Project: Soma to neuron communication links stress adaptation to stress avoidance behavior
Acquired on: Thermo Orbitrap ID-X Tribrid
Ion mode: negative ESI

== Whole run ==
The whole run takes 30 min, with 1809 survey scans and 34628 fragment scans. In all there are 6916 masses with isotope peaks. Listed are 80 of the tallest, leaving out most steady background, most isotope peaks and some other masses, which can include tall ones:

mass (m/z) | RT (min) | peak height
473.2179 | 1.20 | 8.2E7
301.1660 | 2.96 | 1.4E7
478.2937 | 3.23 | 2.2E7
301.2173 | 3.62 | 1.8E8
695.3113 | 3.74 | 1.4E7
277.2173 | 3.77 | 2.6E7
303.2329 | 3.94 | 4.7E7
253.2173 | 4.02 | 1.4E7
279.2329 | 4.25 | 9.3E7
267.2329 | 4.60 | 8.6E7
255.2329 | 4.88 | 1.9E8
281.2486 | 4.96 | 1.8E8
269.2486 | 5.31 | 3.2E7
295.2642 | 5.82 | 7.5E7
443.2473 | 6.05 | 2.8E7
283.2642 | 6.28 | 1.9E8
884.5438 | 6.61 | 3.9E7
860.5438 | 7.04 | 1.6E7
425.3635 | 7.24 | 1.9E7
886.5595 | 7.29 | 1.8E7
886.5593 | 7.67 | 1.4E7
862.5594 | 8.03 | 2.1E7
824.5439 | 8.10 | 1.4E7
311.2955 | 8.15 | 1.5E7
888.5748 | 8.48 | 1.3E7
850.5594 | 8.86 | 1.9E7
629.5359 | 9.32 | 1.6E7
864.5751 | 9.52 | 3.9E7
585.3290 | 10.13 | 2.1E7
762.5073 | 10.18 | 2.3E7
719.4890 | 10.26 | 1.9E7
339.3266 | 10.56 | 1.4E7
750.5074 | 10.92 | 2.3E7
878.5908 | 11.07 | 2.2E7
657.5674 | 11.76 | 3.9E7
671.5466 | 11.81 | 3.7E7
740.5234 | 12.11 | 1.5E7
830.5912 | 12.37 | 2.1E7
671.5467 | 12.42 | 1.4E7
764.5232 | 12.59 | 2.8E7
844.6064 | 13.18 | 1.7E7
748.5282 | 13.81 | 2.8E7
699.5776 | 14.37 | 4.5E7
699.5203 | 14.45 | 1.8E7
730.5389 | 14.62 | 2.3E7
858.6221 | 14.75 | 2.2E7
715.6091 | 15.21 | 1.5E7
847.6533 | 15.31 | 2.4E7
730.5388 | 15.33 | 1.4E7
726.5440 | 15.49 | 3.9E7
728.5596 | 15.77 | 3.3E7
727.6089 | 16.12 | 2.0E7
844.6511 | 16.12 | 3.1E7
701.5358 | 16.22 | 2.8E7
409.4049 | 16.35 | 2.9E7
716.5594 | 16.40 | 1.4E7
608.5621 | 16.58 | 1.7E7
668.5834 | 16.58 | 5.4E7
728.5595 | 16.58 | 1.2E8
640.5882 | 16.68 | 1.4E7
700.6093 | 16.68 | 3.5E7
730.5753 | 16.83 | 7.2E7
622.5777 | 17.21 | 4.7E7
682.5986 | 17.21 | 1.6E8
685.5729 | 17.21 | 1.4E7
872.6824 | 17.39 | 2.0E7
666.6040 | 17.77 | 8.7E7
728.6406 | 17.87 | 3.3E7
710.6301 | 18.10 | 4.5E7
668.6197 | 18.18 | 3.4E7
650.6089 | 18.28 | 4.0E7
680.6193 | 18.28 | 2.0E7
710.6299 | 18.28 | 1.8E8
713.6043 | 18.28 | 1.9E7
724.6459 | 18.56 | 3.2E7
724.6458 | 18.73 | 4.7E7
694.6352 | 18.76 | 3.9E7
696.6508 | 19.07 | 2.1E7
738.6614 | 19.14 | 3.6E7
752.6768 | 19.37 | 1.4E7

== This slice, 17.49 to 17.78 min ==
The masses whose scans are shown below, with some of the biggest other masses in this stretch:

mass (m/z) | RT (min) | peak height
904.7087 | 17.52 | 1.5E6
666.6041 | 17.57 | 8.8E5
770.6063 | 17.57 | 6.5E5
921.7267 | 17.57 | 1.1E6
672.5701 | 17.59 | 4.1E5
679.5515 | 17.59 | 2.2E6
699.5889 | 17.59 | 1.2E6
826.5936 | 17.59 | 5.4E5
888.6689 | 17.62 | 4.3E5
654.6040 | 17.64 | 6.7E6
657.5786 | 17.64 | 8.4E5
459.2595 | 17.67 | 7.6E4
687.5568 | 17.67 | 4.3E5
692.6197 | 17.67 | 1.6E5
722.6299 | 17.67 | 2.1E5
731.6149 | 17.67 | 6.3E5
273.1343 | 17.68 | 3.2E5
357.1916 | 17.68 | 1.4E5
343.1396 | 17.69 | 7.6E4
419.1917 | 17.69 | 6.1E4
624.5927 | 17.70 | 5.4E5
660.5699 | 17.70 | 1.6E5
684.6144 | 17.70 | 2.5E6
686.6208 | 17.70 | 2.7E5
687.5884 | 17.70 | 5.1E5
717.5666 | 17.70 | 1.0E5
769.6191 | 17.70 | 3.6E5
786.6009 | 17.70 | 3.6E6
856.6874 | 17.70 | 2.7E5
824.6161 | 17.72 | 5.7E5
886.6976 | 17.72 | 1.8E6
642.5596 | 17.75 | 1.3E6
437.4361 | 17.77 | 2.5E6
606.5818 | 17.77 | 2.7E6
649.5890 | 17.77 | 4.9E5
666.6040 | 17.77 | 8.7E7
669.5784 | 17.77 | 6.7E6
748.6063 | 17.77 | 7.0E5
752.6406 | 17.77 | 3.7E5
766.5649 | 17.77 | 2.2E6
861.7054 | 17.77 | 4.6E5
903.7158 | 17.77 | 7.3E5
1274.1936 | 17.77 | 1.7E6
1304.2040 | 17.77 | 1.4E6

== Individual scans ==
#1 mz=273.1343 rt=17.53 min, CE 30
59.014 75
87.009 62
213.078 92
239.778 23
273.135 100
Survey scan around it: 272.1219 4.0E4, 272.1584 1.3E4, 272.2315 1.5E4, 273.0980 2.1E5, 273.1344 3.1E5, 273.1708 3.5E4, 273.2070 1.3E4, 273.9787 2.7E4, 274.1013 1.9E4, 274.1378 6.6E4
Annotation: Composition C13H21O6-; not identified further. Estimated probability 0.99.
Peak assignments:
  273.135 precursor
  213.078 C10H13O5- loss of C3H8O
  87.009 C3H3O3- loss of C10H18O3
  59.014 C2H3O2-

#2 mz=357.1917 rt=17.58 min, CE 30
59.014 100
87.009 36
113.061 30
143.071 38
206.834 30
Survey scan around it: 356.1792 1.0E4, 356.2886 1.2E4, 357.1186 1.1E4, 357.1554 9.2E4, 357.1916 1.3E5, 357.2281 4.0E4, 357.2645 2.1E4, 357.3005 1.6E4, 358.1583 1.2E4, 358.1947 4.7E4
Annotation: Composition C18H29O7-; not identified further. Estimated probability 0.93.
Peak assignments:
  143.071 C7H11O3-
  113.061 C6H9O2-
  87.009 C3H3O3-
  59.014 C2H3O2-

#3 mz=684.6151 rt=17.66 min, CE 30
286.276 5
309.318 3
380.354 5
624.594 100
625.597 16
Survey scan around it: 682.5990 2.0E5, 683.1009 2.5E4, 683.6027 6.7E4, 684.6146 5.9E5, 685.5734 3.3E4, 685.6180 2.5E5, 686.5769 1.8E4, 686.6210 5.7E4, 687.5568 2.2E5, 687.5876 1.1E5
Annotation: Tentatively the lipid Cer 39:0;O3 (C39H79NO4, [M+CH3COO]-). Estimated probability 0.54.
Peak assignments:
  624.594 C39H78NO4- loss of C2H4O2
  380.354 C24H46NO2-
  286.276 C17H36NO2-

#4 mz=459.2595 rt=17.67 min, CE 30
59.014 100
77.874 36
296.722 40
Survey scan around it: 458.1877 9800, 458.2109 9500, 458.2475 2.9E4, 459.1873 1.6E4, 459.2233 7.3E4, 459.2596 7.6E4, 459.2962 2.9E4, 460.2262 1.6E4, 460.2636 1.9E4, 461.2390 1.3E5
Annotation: Tentative composition C23H39O9-. Estimated probability 0.75. The spectrum may be mixed.
Peak assignments:
  59.014 C2H3O2-

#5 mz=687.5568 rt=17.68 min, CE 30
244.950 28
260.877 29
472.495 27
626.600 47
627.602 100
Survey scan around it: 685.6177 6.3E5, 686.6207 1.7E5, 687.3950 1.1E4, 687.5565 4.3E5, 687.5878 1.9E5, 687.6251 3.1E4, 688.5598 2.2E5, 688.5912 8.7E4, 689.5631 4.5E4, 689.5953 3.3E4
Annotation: Reads as inorganic or metal-containing ion. Estimated probability 0.65.

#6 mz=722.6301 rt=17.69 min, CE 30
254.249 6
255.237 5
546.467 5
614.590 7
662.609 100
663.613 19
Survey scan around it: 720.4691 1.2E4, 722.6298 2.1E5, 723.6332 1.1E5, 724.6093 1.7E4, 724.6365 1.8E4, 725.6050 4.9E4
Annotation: Tentatively the lipid Cer 42:2;O3 (C42H81NO4, [M+CH3COO]-). Estimated probability 0.64.
Peak assignments:
  662.609 C42H80NO4- loss of C2H4O2
  254.249 C16H32NO-

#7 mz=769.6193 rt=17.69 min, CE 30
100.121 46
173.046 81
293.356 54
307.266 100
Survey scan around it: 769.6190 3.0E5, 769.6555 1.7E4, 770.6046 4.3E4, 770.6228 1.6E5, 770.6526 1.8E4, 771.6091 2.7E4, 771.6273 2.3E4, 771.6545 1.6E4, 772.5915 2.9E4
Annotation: Tentative composition C45H85O9-. Another ion of the same compound would help confirm this.

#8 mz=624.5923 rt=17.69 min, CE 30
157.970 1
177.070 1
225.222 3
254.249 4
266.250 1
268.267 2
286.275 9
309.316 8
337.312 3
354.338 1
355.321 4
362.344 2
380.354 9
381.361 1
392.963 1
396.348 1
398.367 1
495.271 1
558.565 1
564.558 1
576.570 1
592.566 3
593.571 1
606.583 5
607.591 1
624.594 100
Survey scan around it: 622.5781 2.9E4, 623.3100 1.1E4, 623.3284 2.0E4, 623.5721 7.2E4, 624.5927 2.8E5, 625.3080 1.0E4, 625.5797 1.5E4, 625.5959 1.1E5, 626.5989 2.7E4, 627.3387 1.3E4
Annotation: Appears at about the same time as scan 3, and the two masses fit one molecule, C39H79NO4, as [M+CH3COO]- there and [M-H]- here. The ion is then C39H78NO4-.
Peak assignments:
  624.594 precursor
  606.583 C39H76NO3- loss of H2O
  396.348 C24H46NO3-
  380.354 C24H46NO2-
  355.321 C22H43O3-
  354.338 C22H44NO2-
  337.312 C22H41O2-
  309.316 C21H41O-
  286.275 C17H36NO2-
  254.249 C16H32NO-
  225.222 C15H29O-

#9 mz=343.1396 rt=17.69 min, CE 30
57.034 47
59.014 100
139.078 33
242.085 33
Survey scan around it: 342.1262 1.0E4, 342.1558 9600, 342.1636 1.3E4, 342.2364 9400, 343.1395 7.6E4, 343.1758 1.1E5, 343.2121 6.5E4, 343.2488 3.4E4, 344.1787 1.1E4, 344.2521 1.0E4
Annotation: Tentative composition C16H23O8-. Estimated probability 0.89. The spectrum may be mixed.
Peak assignments:
  59.014 C2H3O2-
  57.034 C3H5O-

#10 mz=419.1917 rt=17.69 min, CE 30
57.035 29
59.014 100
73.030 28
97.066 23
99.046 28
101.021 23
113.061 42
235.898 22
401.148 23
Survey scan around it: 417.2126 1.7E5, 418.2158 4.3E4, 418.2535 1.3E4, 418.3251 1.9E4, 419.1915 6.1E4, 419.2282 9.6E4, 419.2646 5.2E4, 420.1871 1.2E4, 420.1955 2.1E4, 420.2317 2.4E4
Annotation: Composition C19H31O10-; not identified further. This scan alone may not settle the call. Estimated probability 0.96. The spectrum may be mixed.
Peak assignments:
  113.061 C6H9O2-
  99.046 C5H7O2-
  97.066 C6H9O-
  73.030 C3H5O2-
  59.014 C2H3O2-
  57.035 C3H5O-

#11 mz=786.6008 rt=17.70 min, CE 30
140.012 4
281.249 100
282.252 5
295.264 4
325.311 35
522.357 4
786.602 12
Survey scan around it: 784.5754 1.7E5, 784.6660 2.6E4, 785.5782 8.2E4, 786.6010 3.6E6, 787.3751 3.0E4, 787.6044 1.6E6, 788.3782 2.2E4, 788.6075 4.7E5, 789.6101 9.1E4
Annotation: Lipid: PE 18:1_21:0 (C44H86NO8P, [M-H]-). Double-bond positions are not determined.
Peak assignments:
  786.602 precursor
  522.357 C26H53NO7P-
  325.311 C21H41O2-
  281.249 C18H33O2-

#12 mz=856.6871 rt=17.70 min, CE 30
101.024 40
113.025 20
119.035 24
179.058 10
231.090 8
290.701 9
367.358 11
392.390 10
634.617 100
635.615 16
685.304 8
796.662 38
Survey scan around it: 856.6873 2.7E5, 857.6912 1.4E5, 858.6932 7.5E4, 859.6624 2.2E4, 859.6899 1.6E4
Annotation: Ion C49H94NO10-, likely [M+CH3COO]- of C47H91NO8; structure open.

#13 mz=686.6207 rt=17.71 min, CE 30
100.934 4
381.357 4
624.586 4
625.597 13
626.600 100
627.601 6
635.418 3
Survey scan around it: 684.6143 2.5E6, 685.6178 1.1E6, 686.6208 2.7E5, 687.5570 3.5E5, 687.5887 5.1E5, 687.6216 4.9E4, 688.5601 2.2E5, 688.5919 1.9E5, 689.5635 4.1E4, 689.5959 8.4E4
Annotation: Tentative composition C41H82NO6-. What was isolated is the M+2 isotope of that ion.

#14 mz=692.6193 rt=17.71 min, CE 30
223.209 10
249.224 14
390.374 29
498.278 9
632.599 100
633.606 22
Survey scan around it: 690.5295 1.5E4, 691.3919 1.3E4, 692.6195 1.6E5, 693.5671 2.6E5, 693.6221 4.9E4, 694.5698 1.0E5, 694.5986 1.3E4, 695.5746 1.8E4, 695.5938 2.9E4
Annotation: Ion C43H82NO5-, likely [M+CH3COO]- of C41H79NO3; structure open. Estimated probability 0.98. Likely class: Sphingolipids.
Peak assignments:
  632.599 C41H78NO3- loss of C2H4O2
  390.374 C26H48NO-

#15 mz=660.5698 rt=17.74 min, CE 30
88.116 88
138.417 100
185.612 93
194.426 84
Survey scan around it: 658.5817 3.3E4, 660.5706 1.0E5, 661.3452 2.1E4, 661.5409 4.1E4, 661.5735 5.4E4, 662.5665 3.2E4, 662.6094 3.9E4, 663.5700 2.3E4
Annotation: Appears at about the same time as scan 3, and the two masses fit one molecule, C39H79NO4, as [M+CH3COO]- there and [M+Cl]- here. That would make the ion C39H79ClNO4-.

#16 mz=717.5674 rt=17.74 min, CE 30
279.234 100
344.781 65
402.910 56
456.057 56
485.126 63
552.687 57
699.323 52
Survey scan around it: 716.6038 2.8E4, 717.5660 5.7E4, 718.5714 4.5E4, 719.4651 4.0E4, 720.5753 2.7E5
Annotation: Tentative composition C44H77O7-. Much of the strong signal is not assigned to this ion.

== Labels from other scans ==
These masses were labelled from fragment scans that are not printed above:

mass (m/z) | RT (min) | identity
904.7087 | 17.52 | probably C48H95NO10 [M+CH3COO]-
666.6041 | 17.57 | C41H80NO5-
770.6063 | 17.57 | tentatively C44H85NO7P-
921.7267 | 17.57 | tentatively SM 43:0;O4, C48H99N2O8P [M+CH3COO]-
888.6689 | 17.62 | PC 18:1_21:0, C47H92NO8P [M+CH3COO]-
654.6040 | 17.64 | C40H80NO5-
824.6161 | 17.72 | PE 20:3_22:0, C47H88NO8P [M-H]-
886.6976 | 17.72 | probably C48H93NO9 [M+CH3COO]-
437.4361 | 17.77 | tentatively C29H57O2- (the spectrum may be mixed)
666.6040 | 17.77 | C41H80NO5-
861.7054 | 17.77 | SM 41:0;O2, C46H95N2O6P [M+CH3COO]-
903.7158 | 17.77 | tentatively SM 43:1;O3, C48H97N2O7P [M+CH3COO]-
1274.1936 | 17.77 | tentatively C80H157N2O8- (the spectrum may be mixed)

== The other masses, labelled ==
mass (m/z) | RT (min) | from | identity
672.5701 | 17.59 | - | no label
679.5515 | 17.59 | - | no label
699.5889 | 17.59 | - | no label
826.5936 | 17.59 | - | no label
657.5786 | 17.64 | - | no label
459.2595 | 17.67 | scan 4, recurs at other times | tentatively C23H39O9- (the spectrum may be mixed) (perhaps background, or a peak's tail)
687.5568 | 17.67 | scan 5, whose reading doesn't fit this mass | no label
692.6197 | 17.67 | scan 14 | probably C41H79NO3 [M+CH3COO]-
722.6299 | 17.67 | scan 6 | tentatively Cer 42:2;O3, C42H81NO4 [M+CH3COO]-
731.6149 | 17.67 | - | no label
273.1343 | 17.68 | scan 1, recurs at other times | C13H21O6- (perhaps background, or a peak's tail)
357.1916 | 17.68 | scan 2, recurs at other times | C18H29O7- (perhaps background, or a peak's tail)
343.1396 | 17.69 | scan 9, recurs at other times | tentatively C16H23O8- (the spectrum may be mixed) (perhaps background, or a peak's tail)
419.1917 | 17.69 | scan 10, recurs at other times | probably C19H31O10- (the spectrum may be mixed) (perhaps background, or a peak's tail)
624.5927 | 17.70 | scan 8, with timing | probably [M-H]- of the molecule that gives 684.6144 (tentatively Cer 39:0;O3)
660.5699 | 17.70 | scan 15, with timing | probably [M+Cl]- of the molecule that gives 684.6144 (tentatively Cer 39:0;O3)
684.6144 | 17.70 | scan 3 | tentatively Cer 39:0;O3, C39H79NO4 [M+CH3COO]-
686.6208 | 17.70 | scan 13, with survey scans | probably an isotope peak of 684.6144
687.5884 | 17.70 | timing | probably [M+NO3]- of the molecule that gives 684.6144 (tentatively Cer 39:0;O3)
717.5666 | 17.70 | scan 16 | tentatively C44H77O7- (the spectrum may be mixed)
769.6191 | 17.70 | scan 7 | tentatively C45H85O9-
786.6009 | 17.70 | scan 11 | PE 18:1_21:0, C44H86NO8P [M-H]-
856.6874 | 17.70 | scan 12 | probably C47H91NO8 [M+CH3COO]-
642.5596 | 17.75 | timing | probably [M+Cl]- of the molecule that gives 666.6040 (C39H77NO3)
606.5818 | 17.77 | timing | probably [M-H]- of the molecule that gives 666.6040 (C39H77NO3)
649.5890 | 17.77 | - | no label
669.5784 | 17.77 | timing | probably [M+NO3]- of the molecule that gives 666.6040 (C39H77NO3)
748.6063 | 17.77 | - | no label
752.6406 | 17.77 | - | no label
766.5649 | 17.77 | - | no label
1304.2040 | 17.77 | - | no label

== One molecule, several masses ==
- At 17.70 min, 4 masses probably come from one molecule, tentatively Cer 39:0;O3 (C39H79NO4): 684.6144 [M+CH3COO]-, 624.5927 [M-H]-, 660.5699 [M+Cl]- and 687.5884 [M+NO3]-.
- At 17.77 min, 4 masses probably come from one molecule, C39H77NO3: 666.6040 [M+CH3COO]-, 606.5818 [M-H]-, 642.5596 [M+Cl]- and 669.5784 [M+NO3]-.